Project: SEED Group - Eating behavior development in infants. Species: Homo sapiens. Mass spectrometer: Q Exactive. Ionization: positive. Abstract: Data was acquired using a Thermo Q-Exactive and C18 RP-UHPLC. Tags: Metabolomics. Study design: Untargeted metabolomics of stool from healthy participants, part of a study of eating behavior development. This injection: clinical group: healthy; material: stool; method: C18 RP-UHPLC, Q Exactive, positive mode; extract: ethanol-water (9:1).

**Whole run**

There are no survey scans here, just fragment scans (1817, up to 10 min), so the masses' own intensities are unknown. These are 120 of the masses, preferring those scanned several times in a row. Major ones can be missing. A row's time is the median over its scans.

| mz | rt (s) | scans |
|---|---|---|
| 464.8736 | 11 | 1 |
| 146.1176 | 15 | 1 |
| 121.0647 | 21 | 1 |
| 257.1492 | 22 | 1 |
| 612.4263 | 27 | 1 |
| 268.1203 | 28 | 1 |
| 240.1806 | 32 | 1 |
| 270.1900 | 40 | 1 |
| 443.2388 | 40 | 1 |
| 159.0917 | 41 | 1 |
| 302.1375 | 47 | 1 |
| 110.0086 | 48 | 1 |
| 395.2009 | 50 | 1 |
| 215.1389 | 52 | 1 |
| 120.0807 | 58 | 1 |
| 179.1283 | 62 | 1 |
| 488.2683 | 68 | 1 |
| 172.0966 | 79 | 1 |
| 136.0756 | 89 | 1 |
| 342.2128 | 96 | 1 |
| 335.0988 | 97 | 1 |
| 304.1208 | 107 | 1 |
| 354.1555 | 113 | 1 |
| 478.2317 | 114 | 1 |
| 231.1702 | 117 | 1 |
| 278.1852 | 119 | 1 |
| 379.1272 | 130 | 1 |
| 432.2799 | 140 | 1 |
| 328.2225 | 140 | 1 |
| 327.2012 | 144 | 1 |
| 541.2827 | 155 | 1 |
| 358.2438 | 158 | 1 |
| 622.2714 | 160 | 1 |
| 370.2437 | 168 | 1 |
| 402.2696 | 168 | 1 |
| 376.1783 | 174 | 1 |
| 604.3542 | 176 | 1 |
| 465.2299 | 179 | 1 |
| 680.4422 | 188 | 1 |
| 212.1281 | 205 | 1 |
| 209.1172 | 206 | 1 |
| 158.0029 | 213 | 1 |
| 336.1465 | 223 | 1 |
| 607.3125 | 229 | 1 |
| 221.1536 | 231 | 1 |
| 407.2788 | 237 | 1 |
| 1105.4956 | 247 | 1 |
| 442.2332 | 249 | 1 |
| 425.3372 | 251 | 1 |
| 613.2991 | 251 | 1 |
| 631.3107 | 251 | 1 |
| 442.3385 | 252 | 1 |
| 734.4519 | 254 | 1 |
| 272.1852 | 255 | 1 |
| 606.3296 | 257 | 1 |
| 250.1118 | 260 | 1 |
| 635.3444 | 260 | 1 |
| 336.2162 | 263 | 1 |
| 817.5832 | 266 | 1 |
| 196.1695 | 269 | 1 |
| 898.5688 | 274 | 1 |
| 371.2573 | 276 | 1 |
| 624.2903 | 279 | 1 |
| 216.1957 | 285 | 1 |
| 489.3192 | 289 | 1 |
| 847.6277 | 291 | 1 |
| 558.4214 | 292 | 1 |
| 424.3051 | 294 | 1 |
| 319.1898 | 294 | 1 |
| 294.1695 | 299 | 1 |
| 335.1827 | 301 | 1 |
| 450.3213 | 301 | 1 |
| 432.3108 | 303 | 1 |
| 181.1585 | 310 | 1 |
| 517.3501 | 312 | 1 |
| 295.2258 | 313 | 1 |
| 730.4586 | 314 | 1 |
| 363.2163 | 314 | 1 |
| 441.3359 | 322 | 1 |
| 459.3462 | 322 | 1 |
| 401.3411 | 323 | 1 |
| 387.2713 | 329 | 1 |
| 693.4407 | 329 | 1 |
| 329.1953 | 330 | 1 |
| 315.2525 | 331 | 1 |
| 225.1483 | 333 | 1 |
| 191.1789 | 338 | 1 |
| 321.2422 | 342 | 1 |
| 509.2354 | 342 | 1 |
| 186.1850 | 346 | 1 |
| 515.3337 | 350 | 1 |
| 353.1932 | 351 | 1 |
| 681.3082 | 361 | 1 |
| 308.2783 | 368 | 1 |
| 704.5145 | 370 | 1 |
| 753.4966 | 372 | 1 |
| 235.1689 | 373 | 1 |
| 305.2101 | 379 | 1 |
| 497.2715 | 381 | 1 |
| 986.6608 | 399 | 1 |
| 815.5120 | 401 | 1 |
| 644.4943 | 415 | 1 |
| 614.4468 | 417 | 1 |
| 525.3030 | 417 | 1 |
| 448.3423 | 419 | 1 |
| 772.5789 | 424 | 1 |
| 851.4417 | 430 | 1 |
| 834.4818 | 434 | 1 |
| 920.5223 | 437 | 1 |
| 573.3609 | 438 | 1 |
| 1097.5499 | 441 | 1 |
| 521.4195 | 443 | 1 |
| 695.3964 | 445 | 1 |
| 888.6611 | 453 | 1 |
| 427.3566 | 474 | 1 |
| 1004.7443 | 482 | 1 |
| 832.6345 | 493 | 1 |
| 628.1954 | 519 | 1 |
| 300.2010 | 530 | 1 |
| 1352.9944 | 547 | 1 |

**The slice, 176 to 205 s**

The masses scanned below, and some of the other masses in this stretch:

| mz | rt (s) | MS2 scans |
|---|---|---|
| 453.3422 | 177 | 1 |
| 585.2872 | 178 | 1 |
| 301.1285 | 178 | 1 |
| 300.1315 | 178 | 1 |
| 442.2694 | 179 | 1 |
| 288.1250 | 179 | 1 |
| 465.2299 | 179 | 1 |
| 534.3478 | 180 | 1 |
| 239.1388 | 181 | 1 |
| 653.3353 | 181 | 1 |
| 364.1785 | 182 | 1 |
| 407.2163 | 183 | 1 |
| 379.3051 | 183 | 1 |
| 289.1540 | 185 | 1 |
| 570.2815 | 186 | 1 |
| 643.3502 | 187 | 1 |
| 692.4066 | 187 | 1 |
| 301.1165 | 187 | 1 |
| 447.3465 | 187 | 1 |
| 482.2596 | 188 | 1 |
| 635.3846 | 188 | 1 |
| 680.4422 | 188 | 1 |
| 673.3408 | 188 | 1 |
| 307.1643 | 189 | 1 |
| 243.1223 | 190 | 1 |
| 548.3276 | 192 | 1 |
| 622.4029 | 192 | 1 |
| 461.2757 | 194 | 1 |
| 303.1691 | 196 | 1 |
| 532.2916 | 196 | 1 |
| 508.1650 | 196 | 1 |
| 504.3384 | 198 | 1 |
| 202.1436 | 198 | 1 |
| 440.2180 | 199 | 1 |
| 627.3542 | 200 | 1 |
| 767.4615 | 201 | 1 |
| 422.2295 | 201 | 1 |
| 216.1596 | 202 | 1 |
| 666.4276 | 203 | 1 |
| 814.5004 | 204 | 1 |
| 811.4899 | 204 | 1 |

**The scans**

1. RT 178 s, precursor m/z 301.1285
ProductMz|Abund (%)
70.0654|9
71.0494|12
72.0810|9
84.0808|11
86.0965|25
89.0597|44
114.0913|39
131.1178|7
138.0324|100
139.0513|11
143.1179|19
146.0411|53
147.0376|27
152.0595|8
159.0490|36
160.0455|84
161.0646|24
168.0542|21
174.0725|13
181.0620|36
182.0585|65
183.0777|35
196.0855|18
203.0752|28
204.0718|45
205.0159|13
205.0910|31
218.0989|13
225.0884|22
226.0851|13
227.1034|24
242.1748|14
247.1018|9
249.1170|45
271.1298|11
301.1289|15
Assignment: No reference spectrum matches. No confident formula. Fragments with one fitting formula: 143.1179 C7H15N2O+, 131.1178 C6H15N2O+, 114.0913 C6H12NO+, 89.0597 C4H9O2+, 86.0965 C5H12N+, 84.0808 C5H10N+, 72.0810 C4H10N+, 71.0494 C4H7O+, 70.0654 C4H8N+. Often a marker: 89.0597 (polyethylene glycol unit), 86.0965 (leucine or isoleucine immonium); isomers are possible.

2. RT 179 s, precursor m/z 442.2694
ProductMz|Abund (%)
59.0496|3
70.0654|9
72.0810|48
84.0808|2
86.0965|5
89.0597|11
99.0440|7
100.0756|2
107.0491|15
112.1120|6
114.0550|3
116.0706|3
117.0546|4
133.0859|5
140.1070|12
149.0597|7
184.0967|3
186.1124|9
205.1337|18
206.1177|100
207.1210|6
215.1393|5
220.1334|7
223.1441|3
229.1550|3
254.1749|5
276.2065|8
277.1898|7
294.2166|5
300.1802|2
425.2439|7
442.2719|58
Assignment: Ion C25H36N3O4+, likely [M+H]+ of C25H35N3O4; structure open.
Chance of each structure for C25H35N3O4 [M+H]+: NCCCCN(CCCNC(=O)CCc1ccc(O)cc1)C(=O)CCc1ccc(O)cc1 (in silico), p=0.17; O=C(CCc1ccc(O)cc1)NCCCCNCCCNC(=O)CCc1ccc(O)cc1 (in silico), p=0.03; something else, p=0.80
Peak assignments: 70.0654 C4H8N+; 72.0810 C4H10N+; 86.0965 C5H12N+; 99.0440 C5H7O2+; 107.0491 C7H7O+; 112.1120 C7H14N+; 117.0546 C5H9O3+; 140.1070 C8H14NO+; 149.0597 C9H9O2+; 186.1124 C9H16NO3+; 205.1337 C12H17N2O+; 206.1177 C12H16NO2+; 215.1393 C10H19N2O3+; 220.1334 C13H18NO2+; 254.1749 C14H24NO3+; 276.2065 C16H26N3O+; 277.1898 C16H25N2O2+; 294.2166 C16H28N3O2+; 425.2439 C25H33N2O4+ (loss of NH3); 442.2719 precursor

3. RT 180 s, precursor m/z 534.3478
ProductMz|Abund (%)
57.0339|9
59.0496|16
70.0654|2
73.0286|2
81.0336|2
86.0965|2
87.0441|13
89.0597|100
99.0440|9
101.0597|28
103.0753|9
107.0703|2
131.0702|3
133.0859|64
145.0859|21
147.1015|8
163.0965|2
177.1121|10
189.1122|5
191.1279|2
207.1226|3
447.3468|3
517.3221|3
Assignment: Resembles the [M+NH4]+ spectrum of undecaethylene glycol (OCCOCCOCCOCCOCCOCCOCCOCCOCCOCCOCCO, m/z 520.3328); the precursor differs by +CH2. That gives C23H48O12 ([M+NH4]+). The scaffold is a hypothesis.
Peak assignments: 87.0441 C4H7O2+; 89.0597 C4H9O2+; 101.0597 C5H9O2+; 103.0753 C5H11O2+; 131.0702 C6H11O3+; 133.0859 C6H13O3+; 145.0859 C7H13O3+; 147.1015 C7H15O3+; 177.1121 C8H17O4+; 189.1122 C9H17O4+; 191.1279 C9H19O4+; 517.3221 C23H49O12+ (loss of NH3)

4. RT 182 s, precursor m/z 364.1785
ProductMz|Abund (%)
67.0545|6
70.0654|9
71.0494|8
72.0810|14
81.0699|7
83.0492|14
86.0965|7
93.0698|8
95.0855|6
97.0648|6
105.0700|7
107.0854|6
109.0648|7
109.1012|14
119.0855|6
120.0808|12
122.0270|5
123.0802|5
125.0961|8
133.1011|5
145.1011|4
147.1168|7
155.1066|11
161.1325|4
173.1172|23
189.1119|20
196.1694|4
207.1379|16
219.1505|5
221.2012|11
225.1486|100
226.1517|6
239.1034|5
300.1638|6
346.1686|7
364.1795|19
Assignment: Ion C16H30NO6S+, likely [M+H]+ of C16H29NO6S; structure open.
Peak assignments: 67.0545 C5H7+; 70.0654 C4H8N+; 71.0494 C4H7O+; 72.0810 C4H10N+; 81.0699 C6H9+; 83.0492 C5H7O+; 86.0965 C5H12N+; 93.0698 C7H9+; 95.0855 C7H11+; 97.0648 C6H9O+; 105.0700 C8H9+; 107.0854 C8H11+; 109.0648 C7H9O+; 109.1012 C8H13+; 119.0855 C9H11+; 120.0808 C8H10N+; 122.0270 C3H8NO2S+; 123.0802 C8H11O+; 125.0961 C8H13O+; 133.1011 C10H13+; 145.1011 C11H13+; 147.1168 C11H15+; 155.1066 C9H15O2+; 161.1325 C12H17+; 173.1172 C9H17O3+; 189.1119 C9H17O4+; 196.1694 C12H22NO+; 207.1379 C13H19O2+; 225.1486 C13H21O3+; 300.1638 C15H26NO3S+ (loss of CH2O2 + H2O); 346.1686 C16H28NO5S+ (loss of H2O); 364.1795 precursor

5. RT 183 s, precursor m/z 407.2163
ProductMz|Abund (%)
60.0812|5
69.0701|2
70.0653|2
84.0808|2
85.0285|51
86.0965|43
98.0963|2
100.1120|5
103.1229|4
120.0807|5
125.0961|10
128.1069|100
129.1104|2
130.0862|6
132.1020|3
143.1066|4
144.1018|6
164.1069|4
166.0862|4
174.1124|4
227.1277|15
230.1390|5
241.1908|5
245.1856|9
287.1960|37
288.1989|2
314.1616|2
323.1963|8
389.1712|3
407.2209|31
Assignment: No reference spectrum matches. Tentative formulas, best first: C21H31N2O6+ 0.17. Fragments with one fitting formula: 144.1018 C7H14NO2+, 130.0862 C6H12NO2+, 128.1069 C7H14NO+, 125.0961 C8H13O+, 86.0965 C5H12N+, 85.0285 C4H5O2+, 60.0812 C3H10N+. Often a marker: 86.0965 (leucine or isoleucine immonium), 85.0285 (the acylcarnitine marker); isomers are possible.

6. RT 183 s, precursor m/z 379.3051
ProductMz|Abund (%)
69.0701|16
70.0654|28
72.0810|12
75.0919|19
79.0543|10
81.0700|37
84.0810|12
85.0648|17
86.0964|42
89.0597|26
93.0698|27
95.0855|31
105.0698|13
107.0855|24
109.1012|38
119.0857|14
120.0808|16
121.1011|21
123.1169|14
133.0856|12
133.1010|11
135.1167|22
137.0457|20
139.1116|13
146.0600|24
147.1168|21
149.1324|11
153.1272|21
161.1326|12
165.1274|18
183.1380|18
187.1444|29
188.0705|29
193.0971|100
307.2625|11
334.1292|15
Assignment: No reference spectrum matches. No confident formula. Fragments with one fitting formula: 165.1274 C11H17O+, 161.1326 C12H17+, 149.1324 C11H17+, 147.1168 C11H15+, 139.1116 C9H15O+, 137.0457 C5H5N4O+, 135.1167 C10H15+, 133.1010 C10H13+, 123.1169 C9H15+, 120.0808 C8H10N+, 119.0857 C9H11+, 109.1012 C8H13+, 107.0855 C8H11+, 105.0698 C8H9+, 95.0855 C7H11+, 93.0698 C7H9+, 89.0597 C4H9O2+, 86.0964 C5H12N+, 85.0648 C5H9O+, 84.0810 C5H10N+, 81.0700 C6H9+, 79.0543 C6H7+, 75.0919 C3H11N2+, 72.0810 C4H10N+, 70.0654 C4H8N+, 69.0701 C5H9+. Often a marker: 120.0808 (phenylalanine immonium), 89.0597 (polyethylene glycol unit), 86.0964 (leucine or isoleucine immonium); isomers are possible.

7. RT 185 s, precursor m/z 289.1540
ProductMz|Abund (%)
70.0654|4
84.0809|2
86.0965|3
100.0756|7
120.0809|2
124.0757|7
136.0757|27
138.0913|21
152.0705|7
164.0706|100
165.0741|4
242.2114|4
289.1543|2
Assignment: Ion formula C16H21N2O3+; adduct and structure open.
Peak assignments: 100.0756 C5H10NO+; 124.0757 C7H10NO+; 136.0757 C8H10NO+; 138.0913 C8H12NO+; 152.0705 C8H10NO2+; 164.0706 C9H10NO2+; 289.1543 precursor

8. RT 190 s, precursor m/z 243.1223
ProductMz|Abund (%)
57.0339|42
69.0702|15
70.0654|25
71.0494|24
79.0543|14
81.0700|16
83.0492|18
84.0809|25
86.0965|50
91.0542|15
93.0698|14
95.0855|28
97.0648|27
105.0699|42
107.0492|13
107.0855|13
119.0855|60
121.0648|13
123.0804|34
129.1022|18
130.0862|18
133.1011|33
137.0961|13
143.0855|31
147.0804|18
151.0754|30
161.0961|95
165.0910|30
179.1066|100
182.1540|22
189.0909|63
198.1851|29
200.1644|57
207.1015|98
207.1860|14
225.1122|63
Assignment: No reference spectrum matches. No confident formula. Losses from the precursor: H2O to 225.1122, 2 H2O to 207.1015, 3 H2O to 189.0909, CH2O2 + H2O to 179.1066. Fragments with one fitting formula: 137.0961 C9H13O+, 133.1011 C10H13+, 123.0804 C8H11O+, 121.0648 C8H9O+, 119.0855 C9H11+, 107.0855 C8H11+, 107.0492 C7H7O+, 105.0699 C8H9+, 97.0648 C6H9O+, 95.0855 C7H11+, 93.0698 C7H9+, 91.0542 C7H7+, 86.0965 C5H12N+, 84.0809 C5H10N+, 83.0492 C5H7O+, 81.0700 C6H9+, 79.0543 C6H7+, 71.0494 C4H7O+, 70.0654 C4H8N+, 69.0702 C5H9+, 57.0339 C3H5O+. Often a marker: 91.0542 (benzyl or tropylium), 86.0965 (leucine or isoleucine immonium), 84.0809 (lysine or pipecolate immonium); isomers are possible.

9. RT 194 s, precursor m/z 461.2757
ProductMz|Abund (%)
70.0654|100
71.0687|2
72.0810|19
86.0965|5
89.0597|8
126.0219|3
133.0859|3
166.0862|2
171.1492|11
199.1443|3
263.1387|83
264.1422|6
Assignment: Ion C24H37N4O5+, likely [M+H]+ of C24H36N4O5; structure open.
Chance of each structure for C24H36N4O5 [M+H]+: CC(C)C(N)C(=O)NC(C(=O)N1CCCC1C(=O)NC(Cc1ccccc1)C(=O)O)C(C)C (in silico), p=0.21; something else, p=0.79
Peak assignments: 70.0654 C4H8N+; 72.0810 C4H10N+; 86.0965 C5H12N+; 171.1492 C9H19N2O+; 263.1387 C14H19N2O3+

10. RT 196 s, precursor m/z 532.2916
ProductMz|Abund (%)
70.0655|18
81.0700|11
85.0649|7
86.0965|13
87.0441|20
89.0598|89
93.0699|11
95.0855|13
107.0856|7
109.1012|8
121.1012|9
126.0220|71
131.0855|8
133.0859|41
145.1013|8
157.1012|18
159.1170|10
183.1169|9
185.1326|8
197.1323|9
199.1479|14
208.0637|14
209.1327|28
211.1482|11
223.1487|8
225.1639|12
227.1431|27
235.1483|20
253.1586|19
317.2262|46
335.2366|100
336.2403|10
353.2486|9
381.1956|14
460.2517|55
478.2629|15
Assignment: Ion C26H46NO8S+, likely [M+H]+ of C26H45NO8S; structure open. Likely class: Steroids and steroid derivatives.
Peak assignments: 70.0655 C4H8N+; 81.0700 C6H9+; 85.0649 C5H9O+; 86.0965 C5H12N+; 87.0441 C4H7O2+; 89.0598 C4H9O2+; 93.0699 C7H9+; 95.0855 C7H11+; 107.0856 C8H11+; 109.1012 C8H13+; 126.0220 C2H8NO3S+; 131.0855 C10H11+; 133.0859 C6H13O3+; 145.1013 C11H13+; 157.1012 C12H13+; 159.1170 C12H15+; 183.1169 C14H15+; 185.1326 C14H17+; 197.1323 C15H17+; 199.1479 C15H19+; 208.0637 C7H14NO4S+; 209.1327 C16H17+; 211.1482 C16H19+; 223.1487 C17H19+; 225.1639 C17H21+; 227.1431 C16H19O+; 235.1483 C18H19+; 253.1586 C18H21O+; 317.2262 C24H29+; 335.2366 C24H31O+; 353.2486 C24H33O2+; 381.1956 C17H33O7S+; 460.2517 C26H38NO4S+; 478.2629 C26H40NO5S+ (loss of 3 H2O)

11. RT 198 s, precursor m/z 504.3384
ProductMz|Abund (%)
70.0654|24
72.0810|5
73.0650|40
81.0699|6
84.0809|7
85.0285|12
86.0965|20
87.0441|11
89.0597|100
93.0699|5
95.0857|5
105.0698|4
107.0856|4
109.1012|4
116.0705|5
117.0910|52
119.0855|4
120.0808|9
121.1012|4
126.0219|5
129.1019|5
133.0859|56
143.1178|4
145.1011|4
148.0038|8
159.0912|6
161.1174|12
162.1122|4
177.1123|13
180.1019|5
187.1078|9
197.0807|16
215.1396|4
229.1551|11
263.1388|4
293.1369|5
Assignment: Ion formula C22H50NO11+; adduct and structure open.
Peak assignments: 73.0650 C4H9O+; 81.0699 C6H9+; 85.0285 C4H5O2+; 87.0441 C4H7O2+; 89.0597 C4H9O2+; 93.0699 C7H9+; 95.0857 C7H11+; 107.0856 C8H11+; 117.0910 C6H13O2+; 119.0855 C9H11+; 133.0859 C6H13O3+; 161.1174 C8H17O3+; 162.1122 C7H16NO3+; 177.1123 C8H17O4+; 180.1019 C10H14NO2+; 197.0807 C10H13O4+

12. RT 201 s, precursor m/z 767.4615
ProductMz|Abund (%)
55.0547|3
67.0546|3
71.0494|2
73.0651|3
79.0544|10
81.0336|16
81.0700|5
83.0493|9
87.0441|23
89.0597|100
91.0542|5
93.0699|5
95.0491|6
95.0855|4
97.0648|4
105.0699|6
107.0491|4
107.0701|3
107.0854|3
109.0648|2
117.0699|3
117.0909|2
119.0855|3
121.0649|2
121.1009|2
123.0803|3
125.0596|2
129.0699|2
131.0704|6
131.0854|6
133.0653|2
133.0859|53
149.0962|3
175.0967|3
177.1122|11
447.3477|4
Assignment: Likely HO-PEG17-OH, OCCOCCOCCOCCOCCOCCOCCOCCOCCOCCOCCOCCOCCOCCOCCOCCOCCO (C34H70O18, [M+H]+). A better scan would help confirm this.
Chance of each structure for C34H70O18 [M+H]+: HO-PEG17-OH, OCCOCCOCCOCCOCCOCCOCCOCCOCCOCCOCCOCCOCCOCCOCCOCCOCCO, p=0.74; something else, p=0.26
Peak assignments: 79.0544 C6H7+; 81.0336 C5H5O+; 81.0700 C6H9+; 83.0493 C5H7O+; 87.0441 C4H7O2+; 89.0597 C4H9O2+ from *CCOCCO; 91.0542 C7H7+; 93.0699 C7H9+; 95.0491 C6H7O+; 95.0855 C7H11+; 97.0648 C6H9O+; 105.0699 C8H9+; 131.0704 C6H11O3+; 131.0854 C10H11+; 133.0859 C6H13O3+ from *CCOCCOCCO; 177.1122 C8H17O4+ from *CCOCCOCCOCCO

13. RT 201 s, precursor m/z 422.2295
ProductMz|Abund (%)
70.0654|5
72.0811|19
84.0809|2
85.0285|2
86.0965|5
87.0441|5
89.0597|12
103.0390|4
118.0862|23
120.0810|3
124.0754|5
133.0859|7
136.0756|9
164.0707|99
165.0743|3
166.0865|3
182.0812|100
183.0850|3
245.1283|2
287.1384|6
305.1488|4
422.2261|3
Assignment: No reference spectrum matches. No confident formula. Fragments with one fitting formula: 136.0756 C8H10NO+, 133.0859 C6H13O3+, 118.0862 C5H12NO2+, 89.0597 C4H9O2+, 72.0811 C4H10N+.

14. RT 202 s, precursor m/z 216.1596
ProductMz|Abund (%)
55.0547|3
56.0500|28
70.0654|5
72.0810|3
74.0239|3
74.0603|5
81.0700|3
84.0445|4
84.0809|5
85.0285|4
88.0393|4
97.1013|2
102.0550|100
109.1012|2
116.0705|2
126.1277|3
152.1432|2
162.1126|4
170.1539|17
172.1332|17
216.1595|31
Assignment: Ion C11H22NO3+, likely [M+H]+ of C11H21NO3; structure open.
Chance of each structure for C11H21NO3 [M+H]+: CCC=CCCCNC(C(=O)O)C(C)O, p=0.19; something else, p=0.81
Peak assignments: 56.0500 C3H6N+; 70.0654 C4H8N+; 74.0603 C3H8NO+; 84.0445 C4H6NO+; 84.0809 C5H10N+; 102.0550 C4H8NO2+; 170.1539 C10H20NO+ (loss of CH2O2); 172.1332 C9H18NO2+ (loss of C2H4O); 216.1595 precursor

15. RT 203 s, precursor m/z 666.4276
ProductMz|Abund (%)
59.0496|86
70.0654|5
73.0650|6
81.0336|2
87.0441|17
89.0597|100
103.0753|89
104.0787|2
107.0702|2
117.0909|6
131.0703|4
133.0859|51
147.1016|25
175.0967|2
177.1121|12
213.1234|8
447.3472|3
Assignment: Tentatively COCCOCCOCCOCCOCCOCCOCCOCCOCCOCCOCCOCCOCCOCCO (C29H60O15, [M+NH4]+).
Chance of each structure for C29H60O15 [M+NH4]+: COCCOCCOCCOCCOCCOCCOCCOCCOCCOCCOCCOCCOCCOCCO, p=0.69; something else, p=0.31
Peak assignments: 59.0496 C3H7O+; 73.0650 C4H9O+; 87.0441 C4H7O2+; 89.0597 C4H9O2+; 103.0753 C5H11O2+; 117.0909 C6H13O2+; 131.0703 C6H11O3+; 133.0859 C6H13O3+; 147.1016 C7H15O3+; 177.1121 C8H17O4+

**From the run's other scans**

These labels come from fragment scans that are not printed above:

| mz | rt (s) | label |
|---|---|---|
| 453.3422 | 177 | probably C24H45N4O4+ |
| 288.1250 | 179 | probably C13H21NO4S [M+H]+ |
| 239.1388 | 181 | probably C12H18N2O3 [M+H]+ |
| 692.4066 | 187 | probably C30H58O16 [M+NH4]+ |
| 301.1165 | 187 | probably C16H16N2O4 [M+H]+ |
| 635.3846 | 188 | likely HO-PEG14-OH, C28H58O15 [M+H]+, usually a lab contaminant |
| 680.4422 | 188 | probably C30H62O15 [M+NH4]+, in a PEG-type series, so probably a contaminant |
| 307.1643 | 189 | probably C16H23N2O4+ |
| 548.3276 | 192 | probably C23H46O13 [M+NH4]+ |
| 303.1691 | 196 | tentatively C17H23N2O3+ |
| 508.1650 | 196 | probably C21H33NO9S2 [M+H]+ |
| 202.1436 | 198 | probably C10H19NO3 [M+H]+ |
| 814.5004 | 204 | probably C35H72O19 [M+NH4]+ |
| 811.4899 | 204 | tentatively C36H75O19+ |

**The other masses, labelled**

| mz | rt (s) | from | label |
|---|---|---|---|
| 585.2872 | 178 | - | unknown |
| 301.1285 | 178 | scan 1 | unknown |
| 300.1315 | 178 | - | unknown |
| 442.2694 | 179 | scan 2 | probably C25H35N3O4 [M+H]+ |
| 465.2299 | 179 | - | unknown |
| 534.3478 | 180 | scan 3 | probably C23H48O12 [M+NH4]+, in a PEG-type series, so probably a contaminant |
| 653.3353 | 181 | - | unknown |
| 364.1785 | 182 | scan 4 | probably C16H29NO6S [M+H]+ |
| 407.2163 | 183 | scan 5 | unknown |
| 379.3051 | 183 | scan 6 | unknown |
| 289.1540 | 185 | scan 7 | C16H21N2O3+ |
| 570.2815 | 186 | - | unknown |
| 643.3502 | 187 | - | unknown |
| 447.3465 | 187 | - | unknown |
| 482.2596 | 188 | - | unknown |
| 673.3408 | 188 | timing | probably [M+K]+ of the molecule that gives 635.3846 (likely HO-PEG14-OH), usually a lab contaminant |
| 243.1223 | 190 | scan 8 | unknown |
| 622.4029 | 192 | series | likely a PEG-type polymer or detergent, one of a series with steps of C2H4O |
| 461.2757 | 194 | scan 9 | probably C24H36N4O5 [M+H]+ |
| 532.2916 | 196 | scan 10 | probably C26H45NO8S [M+H]+ |
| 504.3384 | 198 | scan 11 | C22H50NO11+ |
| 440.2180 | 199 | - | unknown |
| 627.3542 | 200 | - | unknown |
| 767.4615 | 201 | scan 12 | likely HO-PEG17-OH, C34H70O18 [M+H]+, usually a lab contaminant |
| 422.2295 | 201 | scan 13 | unknown |
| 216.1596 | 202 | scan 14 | probably C11H21NO3 [M+H]+ |
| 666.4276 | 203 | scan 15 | tentatively COCCOCCOCCOCCOCCOCCOCCOCCOCCOCCOCCOCCOCCOCCO, C29H60O15 [M+NH4]+, usually a lab contaminant |

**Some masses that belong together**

- At 188 s, 2 masses probably come from one molecule, likely HO-PEG14-OH (C28H58O15), usually a lab contaminant: 635.3846 [M+H]+ and 673.3408 [M+K]+.